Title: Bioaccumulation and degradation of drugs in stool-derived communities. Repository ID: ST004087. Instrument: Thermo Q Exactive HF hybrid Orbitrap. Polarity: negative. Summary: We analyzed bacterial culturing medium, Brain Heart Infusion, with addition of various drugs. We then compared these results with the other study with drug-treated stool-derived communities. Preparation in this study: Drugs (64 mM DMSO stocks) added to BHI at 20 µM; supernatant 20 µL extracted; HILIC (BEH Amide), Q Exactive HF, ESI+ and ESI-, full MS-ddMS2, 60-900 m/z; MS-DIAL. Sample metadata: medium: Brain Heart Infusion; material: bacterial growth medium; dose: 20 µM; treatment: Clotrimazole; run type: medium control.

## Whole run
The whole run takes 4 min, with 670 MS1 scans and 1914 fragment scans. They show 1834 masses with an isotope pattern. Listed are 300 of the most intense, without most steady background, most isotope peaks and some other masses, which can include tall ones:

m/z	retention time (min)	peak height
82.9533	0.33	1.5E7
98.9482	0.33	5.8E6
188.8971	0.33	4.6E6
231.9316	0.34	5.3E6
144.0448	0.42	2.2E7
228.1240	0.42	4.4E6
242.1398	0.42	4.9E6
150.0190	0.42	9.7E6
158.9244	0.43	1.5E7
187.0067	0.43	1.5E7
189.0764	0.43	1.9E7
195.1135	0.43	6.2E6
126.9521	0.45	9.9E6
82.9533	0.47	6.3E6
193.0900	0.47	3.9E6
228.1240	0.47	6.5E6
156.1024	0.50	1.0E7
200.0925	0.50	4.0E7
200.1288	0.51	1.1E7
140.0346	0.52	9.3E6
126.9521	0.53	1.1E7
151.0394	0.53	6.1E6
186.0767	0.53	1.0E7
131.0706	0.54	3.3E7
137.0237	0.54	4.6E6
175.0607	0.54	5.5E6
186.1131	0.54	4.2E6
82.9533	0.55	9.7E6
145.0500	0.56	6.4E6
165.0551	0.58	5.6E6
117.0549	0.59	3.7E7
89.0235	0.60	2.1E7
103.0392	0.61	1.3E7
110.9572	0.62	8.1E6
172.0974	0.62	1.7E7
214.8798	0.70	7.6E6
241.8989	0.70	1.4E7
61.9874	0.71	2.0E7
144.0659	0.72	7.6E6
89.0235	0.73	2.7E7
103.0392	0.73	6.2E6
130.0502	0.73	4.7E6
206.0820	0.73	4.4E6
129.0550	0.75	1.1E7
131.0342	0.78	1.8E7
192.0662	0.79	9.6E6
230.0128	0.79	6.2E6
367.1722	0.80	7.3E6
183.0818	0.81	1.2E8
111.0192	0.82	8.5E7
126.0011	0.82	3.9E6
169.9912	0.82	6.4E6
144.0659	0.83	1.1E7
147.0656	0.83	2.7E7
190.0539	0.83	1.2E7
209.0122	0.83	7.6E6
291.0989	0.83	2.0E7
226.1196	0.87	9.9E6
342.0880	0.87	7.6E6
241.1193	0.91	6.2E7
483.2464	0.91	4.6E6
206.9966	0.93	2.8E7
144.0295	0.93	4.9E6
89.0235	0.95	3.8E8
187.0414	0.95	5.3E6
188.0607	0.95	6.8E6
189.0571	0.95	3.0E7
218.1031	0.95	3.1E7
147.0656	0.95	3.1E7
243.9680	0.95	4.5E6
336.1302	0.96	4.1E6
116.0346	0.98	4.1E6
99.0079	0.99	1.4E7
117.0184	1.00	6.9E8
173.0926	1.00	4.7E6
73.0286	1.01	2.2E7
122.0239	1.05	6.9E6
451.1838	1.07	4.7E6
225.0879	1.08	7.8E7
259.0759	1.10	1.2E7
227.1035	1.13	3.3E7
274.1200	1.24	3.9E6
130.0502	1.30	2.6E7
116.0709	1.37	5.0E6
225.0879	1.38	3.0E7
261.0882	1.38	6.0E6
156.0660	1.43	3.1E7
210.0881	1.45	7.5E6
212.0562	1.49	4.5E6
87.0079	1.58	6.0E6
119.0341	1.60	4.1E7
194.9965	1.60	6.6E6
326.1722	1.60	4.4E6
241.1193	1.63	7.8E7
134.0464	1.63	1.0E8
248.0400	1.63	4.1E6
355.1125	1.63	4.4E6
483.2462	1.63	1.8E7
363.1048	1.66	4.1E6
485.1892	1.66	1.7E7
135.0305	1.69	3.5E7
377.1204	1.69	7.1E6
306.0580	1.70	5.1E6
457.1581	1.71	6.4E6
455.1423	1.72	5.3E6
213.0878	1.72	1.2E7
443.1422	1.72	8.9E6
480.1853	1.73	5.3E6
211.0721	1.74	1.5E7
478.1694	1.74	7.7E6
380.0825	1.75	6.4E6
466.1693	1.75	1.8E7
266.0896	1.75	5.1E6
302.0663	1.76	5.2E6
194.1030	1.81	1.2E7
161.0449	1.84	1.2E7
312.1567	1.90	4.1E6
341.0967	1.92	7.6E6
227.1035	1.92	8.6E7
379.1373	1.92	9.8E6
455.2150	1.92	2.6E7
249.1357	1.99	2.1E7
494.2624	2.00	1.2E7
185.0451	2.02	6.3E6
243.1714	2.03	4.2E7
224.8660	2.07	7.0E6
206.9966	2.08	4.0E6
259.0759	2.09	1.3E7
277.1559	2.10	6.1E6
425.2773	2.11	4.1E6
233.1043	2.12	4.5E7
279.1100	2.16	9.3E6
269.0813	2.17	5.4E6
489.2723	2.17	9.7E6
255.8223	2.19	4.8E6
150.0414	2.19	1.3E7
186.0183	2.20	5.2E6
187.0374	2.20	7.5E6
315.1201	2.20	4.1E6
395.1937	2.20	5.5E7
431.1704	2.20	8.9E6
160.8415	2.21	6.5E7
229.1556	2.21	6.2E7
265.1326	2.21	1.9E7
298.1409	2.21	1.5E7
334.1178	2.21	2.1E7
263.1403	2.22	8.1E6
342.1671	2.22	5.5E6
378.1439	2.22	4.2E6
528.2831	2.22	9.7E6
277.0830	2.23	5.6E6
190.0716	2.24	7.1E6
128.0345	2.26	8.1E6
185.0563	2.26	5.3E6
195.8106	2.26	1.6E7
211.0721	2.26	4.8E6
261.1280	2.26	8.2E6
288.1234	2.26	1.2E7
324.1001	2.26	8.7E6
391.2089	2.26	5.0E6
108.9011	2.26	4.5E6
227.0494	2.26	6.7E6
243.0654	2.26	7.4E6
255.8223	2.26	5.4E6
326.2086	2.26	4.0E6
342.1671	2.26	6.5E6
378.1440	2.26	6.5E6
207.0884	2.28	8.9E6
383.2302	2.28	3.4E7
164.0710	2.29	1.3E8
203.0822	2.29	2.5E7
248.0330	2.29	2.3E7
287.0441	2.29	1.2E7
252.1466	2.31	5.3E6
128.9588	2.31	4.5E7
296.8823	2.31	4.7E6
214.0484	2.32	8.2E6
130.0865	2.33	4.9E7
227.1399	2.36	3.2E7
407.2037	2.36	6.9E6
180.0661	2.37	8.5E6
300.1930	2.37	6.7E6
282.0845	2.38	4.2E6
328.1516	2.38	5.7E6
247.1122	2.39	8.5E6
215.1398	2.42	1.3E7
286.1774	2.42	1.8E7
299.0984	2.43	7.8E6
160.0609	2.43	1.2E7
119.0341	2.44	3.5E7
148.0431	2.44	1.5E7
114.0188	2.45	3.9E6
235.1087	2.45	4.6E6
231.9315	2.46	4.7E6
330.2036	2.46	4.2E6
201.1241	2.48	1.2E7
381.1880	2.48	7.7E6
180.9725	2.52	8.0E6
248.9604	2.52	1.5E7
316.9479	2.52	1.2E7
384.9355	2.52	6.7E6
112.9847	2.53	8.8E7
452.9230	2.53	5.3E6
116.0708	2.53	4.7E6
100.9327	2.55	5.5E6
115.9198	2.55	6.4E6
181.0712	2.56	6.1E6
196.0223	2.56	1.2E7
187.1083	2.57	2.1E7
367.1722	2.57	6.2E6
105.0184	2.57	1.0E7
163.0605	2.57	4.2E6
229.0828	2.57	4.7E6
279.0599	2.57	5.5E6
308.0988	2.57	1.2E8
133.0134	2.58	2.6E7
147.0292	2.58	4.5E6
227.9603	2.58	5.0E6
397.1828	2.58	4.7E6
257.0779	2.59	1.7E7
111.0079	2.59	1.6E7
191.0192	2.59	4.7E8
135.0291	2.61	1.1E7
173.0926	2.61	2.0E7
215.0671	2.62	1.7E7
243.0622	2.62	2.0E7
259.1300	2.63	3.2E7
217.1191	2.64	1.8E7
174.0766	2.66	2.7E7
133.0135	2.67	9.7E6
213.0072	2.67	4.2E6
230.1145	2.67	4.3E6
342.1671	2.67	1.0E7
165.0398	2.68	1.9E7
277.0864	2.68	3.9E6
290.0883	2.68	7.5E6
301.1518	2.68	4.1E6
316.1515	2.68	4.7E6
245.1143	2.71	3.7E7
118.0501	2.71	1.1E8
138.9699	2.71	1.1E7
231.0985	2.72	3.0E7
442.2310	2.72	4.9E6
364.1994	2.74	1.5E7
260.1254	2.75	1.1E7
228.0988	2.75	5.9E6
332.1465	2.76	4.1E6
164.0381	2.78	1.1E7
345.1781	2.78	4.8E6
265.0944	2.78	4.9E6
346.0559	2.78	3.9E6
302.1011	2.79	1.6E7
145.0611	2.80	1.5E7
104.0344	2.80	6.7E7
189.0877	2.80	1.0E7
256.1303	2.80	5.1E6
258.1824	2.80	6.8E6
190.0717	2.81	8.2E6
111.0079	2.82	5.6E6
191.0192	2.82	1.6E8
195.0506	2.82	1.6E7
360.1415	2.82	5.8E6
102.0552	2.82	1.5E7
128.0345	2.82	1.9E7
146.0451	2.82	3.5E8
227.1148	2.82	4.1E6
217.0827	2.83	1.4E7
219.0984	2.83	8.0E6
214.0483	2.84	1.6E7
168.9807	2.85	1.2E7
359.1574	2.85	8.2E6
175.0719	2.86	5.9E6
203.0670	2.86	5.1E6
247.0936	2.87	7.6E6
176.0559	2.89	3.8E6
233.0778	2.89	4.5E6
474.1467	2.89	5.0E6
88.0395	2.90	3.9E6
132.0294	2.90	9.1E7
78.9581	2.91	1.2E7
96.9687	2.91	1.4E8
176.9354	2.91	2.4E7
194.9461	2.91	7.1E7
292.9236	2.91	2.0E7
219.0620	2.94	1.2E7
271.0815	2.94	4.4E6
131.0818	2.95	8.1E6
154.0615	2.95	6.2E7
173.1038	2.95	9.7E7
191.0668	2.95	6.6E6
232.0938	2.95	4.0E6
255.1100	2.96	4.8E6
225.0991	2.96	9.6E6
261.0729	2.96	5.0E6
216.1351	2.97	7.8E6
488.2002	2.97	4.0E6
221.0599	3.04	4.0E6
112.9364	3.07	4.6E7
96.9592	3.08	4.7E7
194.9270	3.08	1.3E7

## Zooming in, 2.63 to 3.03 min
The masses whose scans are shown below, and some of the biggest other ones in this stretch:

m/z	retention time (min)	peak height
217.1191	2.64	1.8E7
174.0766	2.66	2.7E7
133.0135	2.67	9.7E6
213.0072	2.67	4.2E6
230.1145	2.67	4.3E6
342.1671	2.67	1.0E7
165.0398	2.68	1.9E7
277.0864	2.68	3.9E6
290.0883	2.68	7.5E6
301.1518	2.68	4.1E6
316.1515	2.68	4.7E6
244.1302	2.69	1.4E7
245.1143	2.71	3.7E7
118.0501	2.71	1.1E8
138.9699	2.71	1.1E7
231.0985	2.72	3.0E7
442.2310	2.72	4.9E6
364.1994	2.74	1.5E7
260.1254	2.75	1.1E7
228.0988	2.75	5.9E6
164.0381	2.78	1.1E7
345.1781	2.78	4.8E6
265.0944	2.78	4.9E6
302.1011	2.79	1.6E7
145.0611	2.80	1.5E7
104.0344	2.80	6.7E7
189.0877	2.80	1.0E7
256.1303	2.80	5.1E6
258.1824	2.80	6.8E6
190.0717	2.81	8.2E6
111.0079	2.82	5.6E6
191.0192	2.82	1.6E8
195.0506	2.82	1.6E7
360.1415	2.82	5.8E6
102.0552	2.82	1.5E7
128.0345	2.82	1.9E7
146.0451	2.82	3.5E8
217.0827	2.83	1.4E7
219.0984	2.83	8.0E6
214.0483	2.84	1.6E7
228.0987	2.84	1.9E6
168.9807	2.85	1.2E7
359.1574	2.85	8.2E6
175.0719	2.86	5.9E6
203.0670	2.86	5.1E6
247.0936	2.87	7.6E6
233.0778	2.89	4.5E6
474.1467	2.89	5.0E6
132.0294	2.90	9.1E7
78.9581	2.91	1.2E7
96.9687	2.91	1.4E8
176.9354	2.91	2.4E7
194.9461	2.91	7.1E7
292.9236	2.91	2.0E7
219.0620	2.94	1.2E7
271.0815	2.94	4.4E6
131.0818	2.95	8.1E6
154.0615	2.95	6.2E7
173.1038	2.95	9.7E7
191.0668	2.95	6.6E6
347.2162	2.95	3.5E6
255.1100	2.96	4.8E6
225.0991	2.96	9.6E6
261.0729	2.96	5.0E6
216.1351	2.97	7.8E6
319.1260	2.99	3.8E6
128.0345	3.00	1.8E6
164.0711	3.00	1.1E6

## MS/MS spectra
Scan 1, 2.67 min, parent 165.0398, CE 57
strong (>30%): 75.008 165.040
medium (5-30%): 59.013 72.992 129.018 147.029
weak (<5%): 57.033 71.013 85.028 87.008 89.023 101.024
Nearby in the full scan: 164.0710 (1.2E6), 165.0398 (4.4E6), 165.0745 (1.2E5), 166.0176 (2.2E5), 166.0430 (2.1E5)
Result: Composition C5H9O6-; not identified further. (p = 1.00). Class: Organooxygen compounds.
Assigned peaks: 59.013 C2H3O2-; 71.013 C3H3O2-; 72.992 C2HO3-; 75.008 C2H3O3-; 87.008 C3H3O3-; 129.018 C5H5O4-; 147.029 C5H7O5-; 165.040 C5H9O6- precursor

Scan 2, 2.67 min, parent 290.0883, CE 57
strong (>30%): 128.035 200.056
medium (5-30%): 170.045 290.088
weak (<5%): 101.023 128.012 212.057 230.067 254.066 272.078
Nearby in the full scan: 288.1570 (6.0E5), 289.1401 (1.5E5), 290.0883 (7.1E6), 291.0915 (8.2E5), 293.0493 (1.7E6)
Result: C11H16NO8-; most likely C11H17NO8 as [M-H]-. No structure assigned. (p = 0.99). Class: Carboxylic acids and derivatives.
Assigned peaks: 128.035 C5H6NO3-; 170.045 C7H8NO4-; 200.056 C8H10NO5-; 272.078 C11H14NO7-; 290.088 C11H16NO8- precursor

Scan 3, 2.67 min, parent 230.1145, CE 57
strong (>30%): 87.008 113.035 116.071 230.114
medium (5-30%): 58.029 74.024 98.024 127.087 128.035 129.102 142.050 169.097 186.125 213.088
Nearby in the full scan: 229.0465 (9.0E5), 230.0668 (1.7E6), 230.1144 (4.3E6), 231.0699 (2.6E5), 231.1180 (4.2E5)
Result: Composition C9H16N3O4-; not identified further. (p = 1.00). Class: Carboxylic acids and derivatives.
Assigned peaks: 58.029 C2H4NO-; 74.024 C2H4NO2-; 87.008 C3H3O3-; 98.024 C4H4NO2-; 113.035 C4H5N2O2-; 116.071 C5H10NO2-; 127.087 C6H11N2O-; 128.035 C5H6NO3-; 129.102 C6H13N2O-; 142.050 C6H8NO3-; 169.097 C8H13N2O2-; 186.125 C8H16N3O2-; 213.088 C9H13N2O4-; 230.114 C9H16N3O4- precursor

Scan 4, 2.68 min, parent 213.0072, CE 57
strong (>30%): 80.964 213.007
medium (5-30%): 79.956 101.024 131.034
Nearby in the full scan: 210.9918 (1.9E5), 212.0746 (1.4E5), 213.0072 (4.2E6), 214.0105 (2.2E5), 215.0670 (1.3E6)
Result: Composition C5H9O7S-; not identified further. (p = 0.99).
Assigned peaks: 80.964 HO3S-; 101.024 C4H5O3-; 131.034 C5H7O4-; 213.007 C5H9O7S- precursor

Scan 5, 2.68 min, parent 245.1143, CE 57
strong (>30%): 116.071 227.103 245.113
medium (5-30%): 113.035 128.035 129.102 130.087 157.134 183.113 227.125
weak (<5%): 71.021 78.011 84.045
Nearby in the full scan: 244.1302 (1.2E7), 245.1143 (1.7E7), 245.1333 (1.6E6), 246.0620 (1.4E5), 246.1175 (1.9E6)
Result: [M-H]- of C10H18N2O5. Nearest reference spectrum Val-Glu, CC(C)C(N)C(=O)NC(CCC(=O)O)C(=O)O; the fit is partial, so an isomer is as likely. (Carboxylic acids and derivatives).
Assigned peaks: 84.045 C4H6NO-; 116.071 C5H10NO2-; 128.035 C5H6NO3-; 157.134 C8H17N2O-; 183.113 C9H15N2O2-; 227.103 C10H15N2O4-; 245.113 C10H17N2O5- precursor

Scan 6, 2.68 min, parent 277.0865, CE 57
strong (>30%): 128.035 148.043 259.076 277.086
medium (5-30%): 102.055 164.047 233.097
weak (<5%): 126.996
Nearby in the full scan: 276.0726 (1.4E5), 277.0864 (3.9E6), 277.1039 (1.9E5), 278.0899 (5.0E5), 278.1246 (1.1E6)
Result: Composition C10H17N2O5S-; not identified further. (p = 1.00). Class: Carboxylic acids and derivatives.
Assigned peaks: 102.055 C4H8NO2-; 126.996 C4H3N2OS-; 128.035 C5H6NO3-; 148.043 C5H10NO2S-; 233.097 C9H17N2O3S-; 259.076 C10H15N2O4S-; 277.086 C10H17N2O5S- precursor

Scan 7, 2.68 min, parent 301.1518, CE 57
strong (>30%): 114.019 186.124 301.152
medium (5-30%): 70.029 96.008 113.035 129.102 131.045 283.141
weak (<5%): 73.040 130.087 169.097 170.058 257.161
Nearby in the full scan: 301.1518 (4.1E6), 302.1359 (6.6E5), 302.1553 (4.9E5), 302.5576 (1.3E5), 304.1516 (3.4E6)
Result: Composition C12H21N4O5-; not identified further. (p = 1.00).
Assigned peaks: 70.029 C3H4NO-; 73.040 C2H5N2O-; 96.008 C4H2NO2-; 113.035 C4H5N2O2-; 114.019 C4H4NO3-; 129.102 C6H13N2O-; 130.087 C6H12NO2-; 131.045 C4H7N2O3-; 169.097 C8H13N2O2-; 186.124 C8H16N3O2-; 257.161 C11H21N4O3-; 283.141 C12H19N4O4-; 301.152 C12H21N4O5- precursor

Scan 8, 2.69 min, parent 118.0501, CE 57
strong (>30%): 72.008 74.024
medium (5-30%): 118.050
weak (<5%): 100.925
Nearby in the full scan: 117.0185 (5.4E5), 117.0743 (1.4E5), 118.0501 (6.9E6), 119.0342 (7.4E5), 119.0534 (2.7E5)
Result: Best structure, with high confidence: threonine, CC(O)C(N)C(=O)O (C4H9NO3, [M-H]-). (p = 0.93). Class: Carboxylic acids and derivatives.
Ranked candidates for C4H9NO3 [M-H]-: threonine, CC(O)C(N)C(=O)O 0.93; not listed 0.07
Assigned peaks: 72.008 C2H2NO2-; 74.024 C2H4NO2- glycinate; 118.050 C4H8NO3- precursor

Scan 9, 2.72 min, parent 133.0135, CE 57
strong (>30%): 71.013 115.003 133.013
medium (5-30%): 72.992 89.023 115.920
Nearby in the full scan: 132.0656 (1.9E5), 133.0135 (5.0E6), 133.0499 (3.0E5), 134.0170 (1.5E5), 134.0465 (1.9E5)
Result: Composition C4H5O5-; not identified further. (p = 1.00). Class: Hydroxy acids and derivatives.
Assigned peaks: 71.013 C3H3O2-; 72.992 C2HO3-; 89.023 C3H5O3-; 115.003 C4H3O4-; 133.013 C4H5O5- precursor

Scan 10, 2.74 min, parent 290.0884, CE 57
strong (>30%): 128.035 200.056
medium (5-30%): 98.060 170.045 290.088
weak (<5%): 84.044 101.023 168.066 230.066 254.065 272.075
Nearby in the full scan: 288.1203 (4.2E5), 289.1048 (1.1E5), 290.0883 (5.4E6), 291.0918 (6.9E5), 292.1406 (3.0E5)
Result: C11H16NO8-; most likely C11H17NO8 as [M-H]-. No structure assigned. (p = 0.99). Class: Carboxylic acids and derivatives.
Assigned peaks: 98.060 C5H8NO-; 128.035 C5H6NO3-; 170.045 C7H8NO4-; 200.056 C8H10NO5-; 230.066 C9H12NO6-; 290.088 C11H16NO8- precursor

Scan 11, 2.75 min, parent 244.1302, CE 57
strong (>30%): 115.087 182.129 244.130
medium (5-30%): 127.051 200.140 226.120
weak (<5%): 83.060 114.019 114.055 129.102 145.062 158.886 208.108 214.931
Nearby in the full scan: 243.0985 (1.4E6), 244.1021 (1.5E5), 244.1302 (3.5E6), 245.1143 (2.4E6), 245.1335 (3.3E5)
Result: Composition C10H18N3O4-; not identified further. (p = 1.00). Class: Carboxylic acids and derivatives.
Assigned peaks: 83.060 C4H7N2-; 114.019 C4H4NO3-; 114.055 C5H8NO2-; 115.087 C5H11N2O-; 127.051 C5H7N2O2-; 129.102 C6H13N2O-; 145.062 C5H9N2O3-; 182.129 C9H16N3O-; 200.140 C9H18N3O2-; 208.108 C10H14N3O2-; 226.120 C10H16N3O3-; 244.130 C10H18N3O4- precursor

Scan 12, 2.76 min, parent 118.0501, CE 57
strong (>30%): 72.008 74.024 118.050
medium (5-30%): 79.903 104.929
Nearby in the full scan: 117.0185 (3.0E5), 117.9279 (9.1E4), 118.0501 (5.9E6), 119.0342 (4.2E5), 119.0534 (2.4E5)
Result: C4H8NO3-; most likely C4H9NO3 as [M-H]-. No structure assigned. (p = 0.97).
Ranked candidates for C4H9NO3 [M-H]-: threonine, CC(O)C(N)C(=O)O 0.14; 2,3-dihydroxybutanamide, CC(O)C(O)C(N)=O 0.09; O-methylserine, COCC(N)C(=O)O 0.05; not listed 0.72
Assigned peaks: 72.008 C2H2NO2-; 74.024 C2H4NO2-; 118.050 C4H8NO3- precursor

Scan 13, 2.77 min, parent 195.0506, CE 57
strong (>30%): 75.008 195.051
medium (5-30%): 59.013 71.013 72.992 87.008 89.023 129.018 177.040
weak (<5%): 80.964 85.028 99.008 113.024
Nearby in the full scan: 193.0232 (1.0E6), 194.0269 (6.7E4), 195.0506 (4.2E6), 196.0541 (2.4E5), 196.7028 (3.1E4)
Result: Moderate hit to Gluconic acid, O=C(O)C(O)C(O)C(O)C(O)CO; C6H12O7 as [M-H]-. The formula is firmer than the structure. Class: Organooxygen compounds.
Assigned peaks: 59.013 C2H3O2-; 71.013 C3H3O2-; 72.992 C2HO3-; 75.008 C2H3O3-; 85.028 C4H5O2-; 87.008 C3H3O3-; 89.023 C3H5O3-; 99.008 C4H3O3-; 129.018 C5H5O4-; 177.040 C6H9O6-; 195.051 C6H11O7- precursor

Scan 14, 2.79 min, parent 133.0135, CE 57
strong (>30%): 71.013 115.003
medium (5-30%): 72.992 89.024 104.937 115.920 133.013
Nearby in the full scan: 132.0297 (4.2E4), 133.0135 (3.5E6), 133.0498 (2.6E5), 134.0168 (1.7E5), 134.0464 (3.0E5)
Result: Composition C4H5O5-; not identified further. (p = 1.00). Class: Hydroxy acids and derivatives.
Assigned peaks: 71.013 C3H3O2-; 72.992 C2HO3-; 89.024 C3H5O3-; 115.003 C4H3O4-; 133.013 C4H5O5- precursor

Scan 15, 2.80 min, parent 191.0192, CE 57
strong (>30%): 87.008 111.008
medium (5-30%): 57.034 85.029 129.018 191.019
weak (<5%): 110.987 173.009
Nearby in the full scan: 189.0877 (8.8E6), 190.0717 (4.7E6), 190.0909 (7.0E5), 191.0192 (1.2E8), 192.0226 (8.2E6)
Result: [M-H]-, C6H8O7, O=C(O)CC(O)(CC(=O)O)C(=O)O, Citric acid [level 2]. (Organic acids and derivatives / Carboxylic acids and derivatives).
Assigned peaks: 57.034 C3H5O-; 85.029 C4H5O2-; 87.008 C3H3O3-; 111.008 C5H3O3-; 129.018 C5H5O4-; 173.009 C6H5O6-; 191.019 C6H7O7- precursor

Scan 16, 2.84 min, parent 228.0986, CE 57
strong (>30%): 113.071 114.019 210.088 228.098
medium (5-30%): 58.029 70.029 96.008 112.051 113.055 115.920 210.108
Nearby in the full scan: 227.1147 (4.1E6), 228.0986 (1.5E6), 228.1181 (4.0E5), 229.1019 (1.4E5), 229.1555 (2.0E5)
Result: Composition C9H14N3O4-; not identified further. (p = 1.00).
Assigned peaks: 58.029 C2H4NO-; 70.029 C3H4NO-; 96.008 C4H2NO2-; 112.051 C4H6N3O-; 113.071 C5H9N2O-; 114.019 C4H4NO3-; 210.088 C9H12N3O3-; 228.098 C9H14N3O4- precursor

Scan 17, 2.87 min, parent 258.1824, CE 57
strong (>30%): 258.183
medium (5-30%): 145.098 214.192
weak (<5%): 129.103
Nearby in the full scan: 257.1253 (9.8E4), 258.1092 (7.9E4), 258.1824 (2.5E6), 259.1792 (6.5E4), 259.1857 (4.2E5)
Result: C12H24N3O3-; most likely C12H25N3O3 as [M-H]-. No structure assigned. (p = 0.99). Class: Carboxylic acids and derivatives.
Ranked candidates for C12H25N3O3 [M-H]-: isoleucyl-lysine, CCC(C)C(N)C(=O)NC(CCCCN)C(=O)O 0.19; leucyllysine, CC(C)CC(N)C(=O)NC(CCCCN)C(=O)O 0.12; 2-amino-6-(6-aminohexanoylamino)hexanoic acid, NCCCCCC(=O)NCCCCC(N)C(=O)O 0.04; not listed 0.65
Assigned peaks: 129.103 C6H13N2O-; 145.098 C6H13N2O2-; 214.192 C11H24N3O-; 258.183 C12H24N3O3- precursor

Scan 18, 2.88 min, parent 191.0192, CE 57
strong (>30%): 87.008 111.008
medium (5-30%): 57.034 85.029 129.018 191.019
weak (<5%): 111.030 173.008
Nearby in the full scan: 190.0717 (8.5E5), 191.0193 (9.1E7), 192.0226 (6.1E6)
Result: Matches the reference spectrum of Citric acid. Formula C6H8O7, ion [M-H]-, structure O=C(O)CC(O)(CC(=O)O)C(=O)O. (Organic acids and derivatives > Carboxylic acids and derivatives).
Assigned peaks: 57.034 C3H5O-; 85.029 C4H5O2-; 87.008 C3H3O3-; 111.008 C5H3O3-; 129.018 C5H5O4-; 173.008 C6H5O6-; 191.019 C6H7O7- precursor

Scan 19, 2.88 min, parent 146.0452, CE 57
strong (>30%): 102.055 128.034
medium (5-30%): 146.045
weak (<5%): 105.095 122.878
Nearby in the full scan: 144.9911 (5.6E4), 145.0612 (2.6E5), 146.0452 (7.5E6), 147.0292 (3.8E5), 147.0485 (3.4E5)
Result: Composition C5H8NO4-; not identified further. May be an in-source fragment. (p = 1.00).
Assigned peaks: 102.055 C4H8NO2-; 128.034 C5H6NO3-; 146.045 C5H8NO4- precursor

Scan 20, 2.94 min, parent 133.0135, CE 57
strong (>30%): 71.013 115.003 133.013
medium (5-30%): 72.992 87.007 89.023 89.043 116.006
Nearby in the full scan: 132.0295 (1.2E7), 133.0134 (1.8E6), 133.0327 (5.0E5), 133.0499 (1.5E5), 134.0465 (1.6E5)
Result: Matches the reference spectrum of Malic acid. Formula C4H6O5, ion [M-H]-, structure O=C(O)CC(O)C(=O)O. (Hydroxy acids and derivatives).
Assigned peaks: 71.013 C3H3O2-; 72.992 C2HO3-; 87.007 C3H3O3-; 89.023 C3H5O3-; 115.003 C4H3O4-; 133.013 C4H5O5- precursor

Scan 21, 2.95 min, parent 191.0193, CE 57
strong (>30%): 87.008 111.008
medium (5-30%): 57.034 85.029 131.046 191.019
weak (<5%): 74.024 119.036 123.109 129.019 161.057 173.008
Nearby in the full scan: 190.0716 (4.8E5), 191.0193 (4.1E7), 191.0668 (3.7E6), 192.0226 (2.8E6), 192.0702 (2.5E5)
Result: Citric acid, C6H8O7, [M-H]-, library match (level 2). SMILES O=C(O)CC(O)(CC(=O)O)C(=O)O. (Organic acids and derivatives / Carboxylic acids and derivatives).
Assigned peaks: 57.034 C3H5O-; 85.029 C4H5O2-; 87.008 C3H3O3-; 111.008 C5H3O3-; 129.019 C5H5O4-; 173.008 C6H5O6-; 191.019 C6H7O7- precursor

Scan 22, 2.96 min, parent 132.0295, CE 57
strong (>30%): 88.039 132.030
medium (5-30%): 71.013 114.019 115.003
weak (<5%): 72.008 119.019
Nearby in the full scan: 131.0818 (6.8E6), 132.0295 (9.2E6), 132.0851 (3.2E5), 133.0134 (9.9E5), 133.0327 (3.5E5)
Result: Composition C4H6NO4-; not identified further. (p = 0.92). Class: Carboxylic acids and derivatives. May be an in-source fragment.
Assigned peaks: 71.013 C3H3O2-; 88.039 C3H6NO2-; 114.019 C4H4NO3-; 115.003 C4H3O4-; 132.030 C4H6NO4- precursor

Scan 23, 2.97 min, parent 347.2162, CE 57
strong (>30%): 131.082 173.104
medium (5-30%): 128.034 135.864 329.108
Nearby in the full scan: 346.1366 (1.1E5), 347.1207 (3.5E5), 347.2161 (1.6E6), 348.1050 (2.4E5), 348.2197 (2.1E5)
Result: Composition C12H27N8O4-; not identified further. (p = 0.98). Class: Carboxylic acids and derivatives. This ion alone may not settle the call.
Assigned peaks: 128.034 C5H6NO3-; 131.082 C5H11N2O2-; 173.104 C6H13N4O2-

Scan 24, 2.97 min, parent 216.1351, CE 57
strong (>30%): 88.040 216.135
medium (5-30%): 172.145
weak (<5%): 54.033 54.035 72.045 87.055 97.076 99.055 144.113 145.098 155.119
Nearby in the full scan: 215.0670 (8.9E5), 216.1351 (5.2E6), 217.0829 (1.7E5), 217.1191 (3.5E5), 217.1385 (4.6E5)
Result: Composition C9H18N3O3-; not identified further. (p = 1.00). Class: Carboxylic acids and derivatives. May be an in-source fragment.
Assigned peaks: 87.055 C3H7N2O-; 88.040 C3H6NO2-; 97.076 C5H9N2-; 144.113 C6H14N3O-; 145.098 C6H13N2O2-; 155.119 C8H15N2O-; 172.145 C8H18N3O-; 216.135 C9H18N3O3- precursor

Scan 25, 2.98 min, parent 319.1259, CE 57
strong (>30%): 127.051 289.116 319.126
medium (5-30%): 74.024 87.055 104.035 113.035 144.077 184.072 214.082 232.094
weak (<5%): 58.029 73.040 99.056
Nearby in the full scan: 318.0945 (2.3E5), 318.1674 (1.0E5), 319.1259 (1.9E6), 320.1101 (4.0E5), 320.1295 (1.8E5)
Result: C11H19N4O7-; most likely C11H20N4O7 as [M-H]-. No structure assigned. (p = 0.99). Class: Polypeptides.
Ranked candidates for C11H20N4O7 [M-H]-: Ser-Gln-Ser, NC(=O)CCC(NC(=O)C(N)CO)C(=O)NC(CO)C(=O)O 0.10; not listed 0.90
Assigned peaks: 58.029 C2H4NO-; 73.040 C2H5N2O-; 74.024 C2H4NO2-; 87.055 C3H7N2O-; 99.056 C4H7N2O-; 104.035 C3H6NO3-; 113.035 C4H5N2O2-; 127.051 C5H7N2O2-; 144.077 C5H10N3O2-; 184.072 C7H10N3O3-; 214.082 C8H12N3O4-; 319.126 C11H19N4O7- precursor

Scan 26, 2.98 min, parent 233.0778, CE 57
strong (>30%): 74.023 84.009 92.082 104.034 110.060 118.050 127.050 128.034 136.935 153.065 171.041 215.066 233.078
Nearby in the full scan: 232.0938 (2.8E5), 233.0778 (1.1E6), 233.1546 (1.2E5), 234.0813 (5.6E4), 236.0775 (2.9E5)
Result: C8H13N2O6-; most likely C8H14N2O6 as [M-H]-. No structure assigned. (p = 0.96). Class: Carboxylic acids and derivatives.
Ranked candidates for C8H14N2O6 [M-H]-: aspartylthreonine, CC(O)C(NC(=O)C(N)CC(=O)O)C(=O)O 0.35; H-glu-ser-oh, NC(CCC(=O)O)C(=O)NC(CO)C(=O)O 0.04; beta-aspartyl-threonine, CC(O)C(NC(=O)CC(N)C(=O)O)C(=O)O 0.03; not listed 0.58
Assigned peaks: 74.023 C2H4NO2-; 84.009 C3H2NO2-; 104.034 C3H6NO3-; 110.060 C6H8NO-; 118.050 C4H8NO3-; 127.050 C5H7N2O2-; 128.034 C5H6NO3-; 153.065 C7H9N2O2-; 171.041 C6H7N2O4-; 215.066 C8H11N2O5-; 233.078 C8H13N2O6- precursor

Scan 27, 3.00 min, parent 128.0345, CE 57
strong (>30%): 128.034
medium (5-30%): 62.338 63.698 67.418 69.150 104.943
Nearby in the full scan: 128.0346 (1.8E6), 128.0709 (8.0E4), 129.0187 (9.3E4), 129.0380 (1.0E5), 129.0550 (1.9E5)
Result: Composition C5H6NO3-; not identified further. This scan alone may not settle the call.

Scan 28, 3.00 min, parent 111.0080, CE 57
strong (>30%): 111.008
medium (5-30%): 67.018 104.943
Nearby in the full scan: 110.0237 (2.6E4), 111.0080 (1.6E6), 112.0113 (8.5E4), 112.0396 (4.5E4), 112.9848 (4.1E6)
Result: Comes out with scan 15, which has this ion among its fragments, so it may be a piece broken off in the ion source. Without that clue: C5H3O3-; most likely C5H4O3 as [M-H]-. No structure assigned. (p = 0.75).
Ranked candidates for C5H4O3 [M-H]-: 3-Furoic acid, O=C(O)c1ccoc1 0.16; 2-Furoic acid, O=C(O)c1ccco1 0.08; not listed 0.76
Assigned peaks: 67.018 C4H3O-; 111.008 C5H3O3- precursor

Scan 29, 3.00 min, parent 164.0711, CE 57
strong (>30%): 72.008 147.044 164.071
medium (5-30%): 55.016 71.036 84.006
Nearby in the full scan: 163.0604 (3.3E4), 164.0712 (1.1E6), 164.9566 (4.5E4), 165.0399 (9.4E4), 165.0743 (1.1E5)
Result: [M-H]- of C9H11NO2; best candidate, uncertain: Phenylalanine, NC(Cc1ccccc1)C(=O)O. (p = 0.58). Class: Carboxylic acids and derivatives.
Ranked candidates for C9H11NO2 [M-H]-: Phenylalanine, NC(Cc1ccccc1)C(=O)O 0.58; not listed 0.42
Assigned peaks: 72.008 C2H2NO2-; 147.044 C9H7O2-; 164.071 C9H10NO2- precursor

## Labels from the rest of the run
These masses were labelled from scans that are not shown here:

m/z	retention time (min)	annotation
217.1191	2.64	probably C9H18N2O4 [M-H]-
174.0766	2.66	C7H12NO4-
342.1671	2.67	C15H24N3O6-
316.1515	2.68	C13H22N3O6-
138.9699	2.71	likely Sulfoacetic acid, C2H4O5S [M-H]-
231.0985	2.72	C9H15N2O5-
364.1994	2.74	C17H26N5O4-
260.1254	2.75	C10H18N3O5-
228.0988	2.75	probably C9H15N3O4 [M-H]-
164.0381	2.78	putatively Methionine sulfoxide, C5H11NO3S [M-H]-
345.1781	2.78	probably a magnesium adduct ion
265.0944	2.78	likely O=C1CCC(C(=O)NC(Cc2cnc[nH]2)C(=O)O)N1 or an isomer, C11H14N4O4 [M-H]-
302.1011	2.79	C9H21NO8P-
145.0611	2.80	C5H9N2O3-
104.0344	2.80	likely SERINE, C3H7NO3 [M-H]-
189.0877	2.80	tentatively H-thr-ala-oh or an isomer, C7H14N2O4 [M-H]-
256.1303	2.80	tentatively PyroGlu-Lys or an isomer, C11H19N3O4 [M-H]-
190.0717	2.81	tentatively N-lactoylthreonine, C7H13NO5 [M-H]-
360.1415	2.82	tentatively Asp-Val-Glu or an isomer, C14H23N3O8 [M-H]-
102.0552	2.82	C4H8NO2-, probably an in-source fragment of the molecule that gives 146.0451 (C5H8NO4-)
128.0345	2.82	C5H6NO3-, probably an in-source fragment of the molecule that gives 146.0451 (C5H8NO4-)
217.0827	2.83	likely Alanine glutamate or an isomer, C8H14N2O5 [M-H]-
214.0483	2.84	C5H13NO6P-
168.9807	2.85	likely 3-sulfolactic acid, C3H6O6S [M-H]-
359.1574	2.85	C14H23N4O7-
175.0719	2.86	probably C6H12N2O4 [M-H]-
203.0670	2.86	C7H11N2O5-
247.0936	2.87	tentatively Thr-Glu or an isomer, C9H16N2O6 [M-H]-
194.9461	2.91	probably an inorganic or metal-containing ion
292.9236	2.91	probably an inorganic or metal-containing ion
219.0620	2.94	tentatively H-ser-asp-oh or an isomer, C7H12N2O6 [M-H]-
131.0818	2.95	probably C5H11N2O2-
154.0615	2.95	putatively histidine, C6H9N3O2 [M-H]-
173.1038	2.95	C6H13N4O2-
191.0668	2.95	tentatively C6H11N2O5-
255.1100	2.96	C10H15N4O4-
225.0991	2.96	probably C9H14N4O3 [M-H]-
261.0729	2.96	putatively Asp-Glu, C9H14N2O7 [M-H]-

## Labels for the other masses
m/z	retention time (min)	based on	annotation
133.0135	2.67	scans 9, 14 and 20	putatively Malic acid, C4H6O5 [M-H]-
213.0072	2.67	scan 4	C5H9O7S-
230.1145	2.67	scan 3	C9H16N3O4-
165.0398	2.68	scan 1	C5H9O6-
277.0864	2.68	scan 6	C10H17N2O5S-
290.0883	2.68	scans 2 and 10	probably C11H17NO8 [M-H]-
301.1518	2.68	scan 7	C12H21N4O5-
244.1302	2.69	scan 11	C10H18N3O4-
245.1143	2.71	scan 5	tentatively Val-Glu or an isomer, C10H18N2O5 [M-H]-
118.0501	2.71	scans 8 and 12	threonine, C4H9NO3 [M-H]-
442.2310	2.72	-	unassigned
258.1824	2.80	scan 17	probably C12H25N3O3 [M-H]-
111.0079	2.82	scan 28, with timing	C5H3O3-, probably an in-source fragment of the molecule that gives 191.0192 (putatively Citric acid)
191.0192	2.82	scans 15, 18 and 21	putatively Citric acid, C6H8O7 [M-H]-
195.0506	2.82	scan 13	tentatively Gluconic acid or an isomer, C6H12O7 [M-H]-
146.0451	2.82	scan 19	C5H8NO4-
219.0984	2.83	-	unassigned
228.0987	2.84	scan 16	C9H14N3O4-
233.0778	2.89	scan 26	probably C8H14N2O6 [M-H]-
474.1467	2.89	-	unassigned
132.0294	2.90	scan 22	C4H6NO4-
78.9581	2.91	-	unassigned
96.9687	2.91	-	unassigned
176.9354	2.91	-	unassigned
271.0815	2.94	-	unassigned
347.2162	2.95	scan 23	probably C12H27N8O4-
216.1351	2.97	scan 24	C9H18N3O3-
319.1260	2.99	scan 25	probably C11H20N4O7 [M-H]-
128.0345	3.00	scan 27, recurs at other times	probably C5H6NO3- (perhaps background, or a peak's tail)
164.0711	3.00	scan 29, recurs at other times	tentatively Phenylalanine, C9H11NO2 [M-H]- (perhaps background, or a peak's tail)

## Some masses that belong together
- At 2.82 min, 2 masses probably come from one molecule, putatively Citric acid (C6H8O7): 191.0192 [M-H]- and 111.0079 fragment.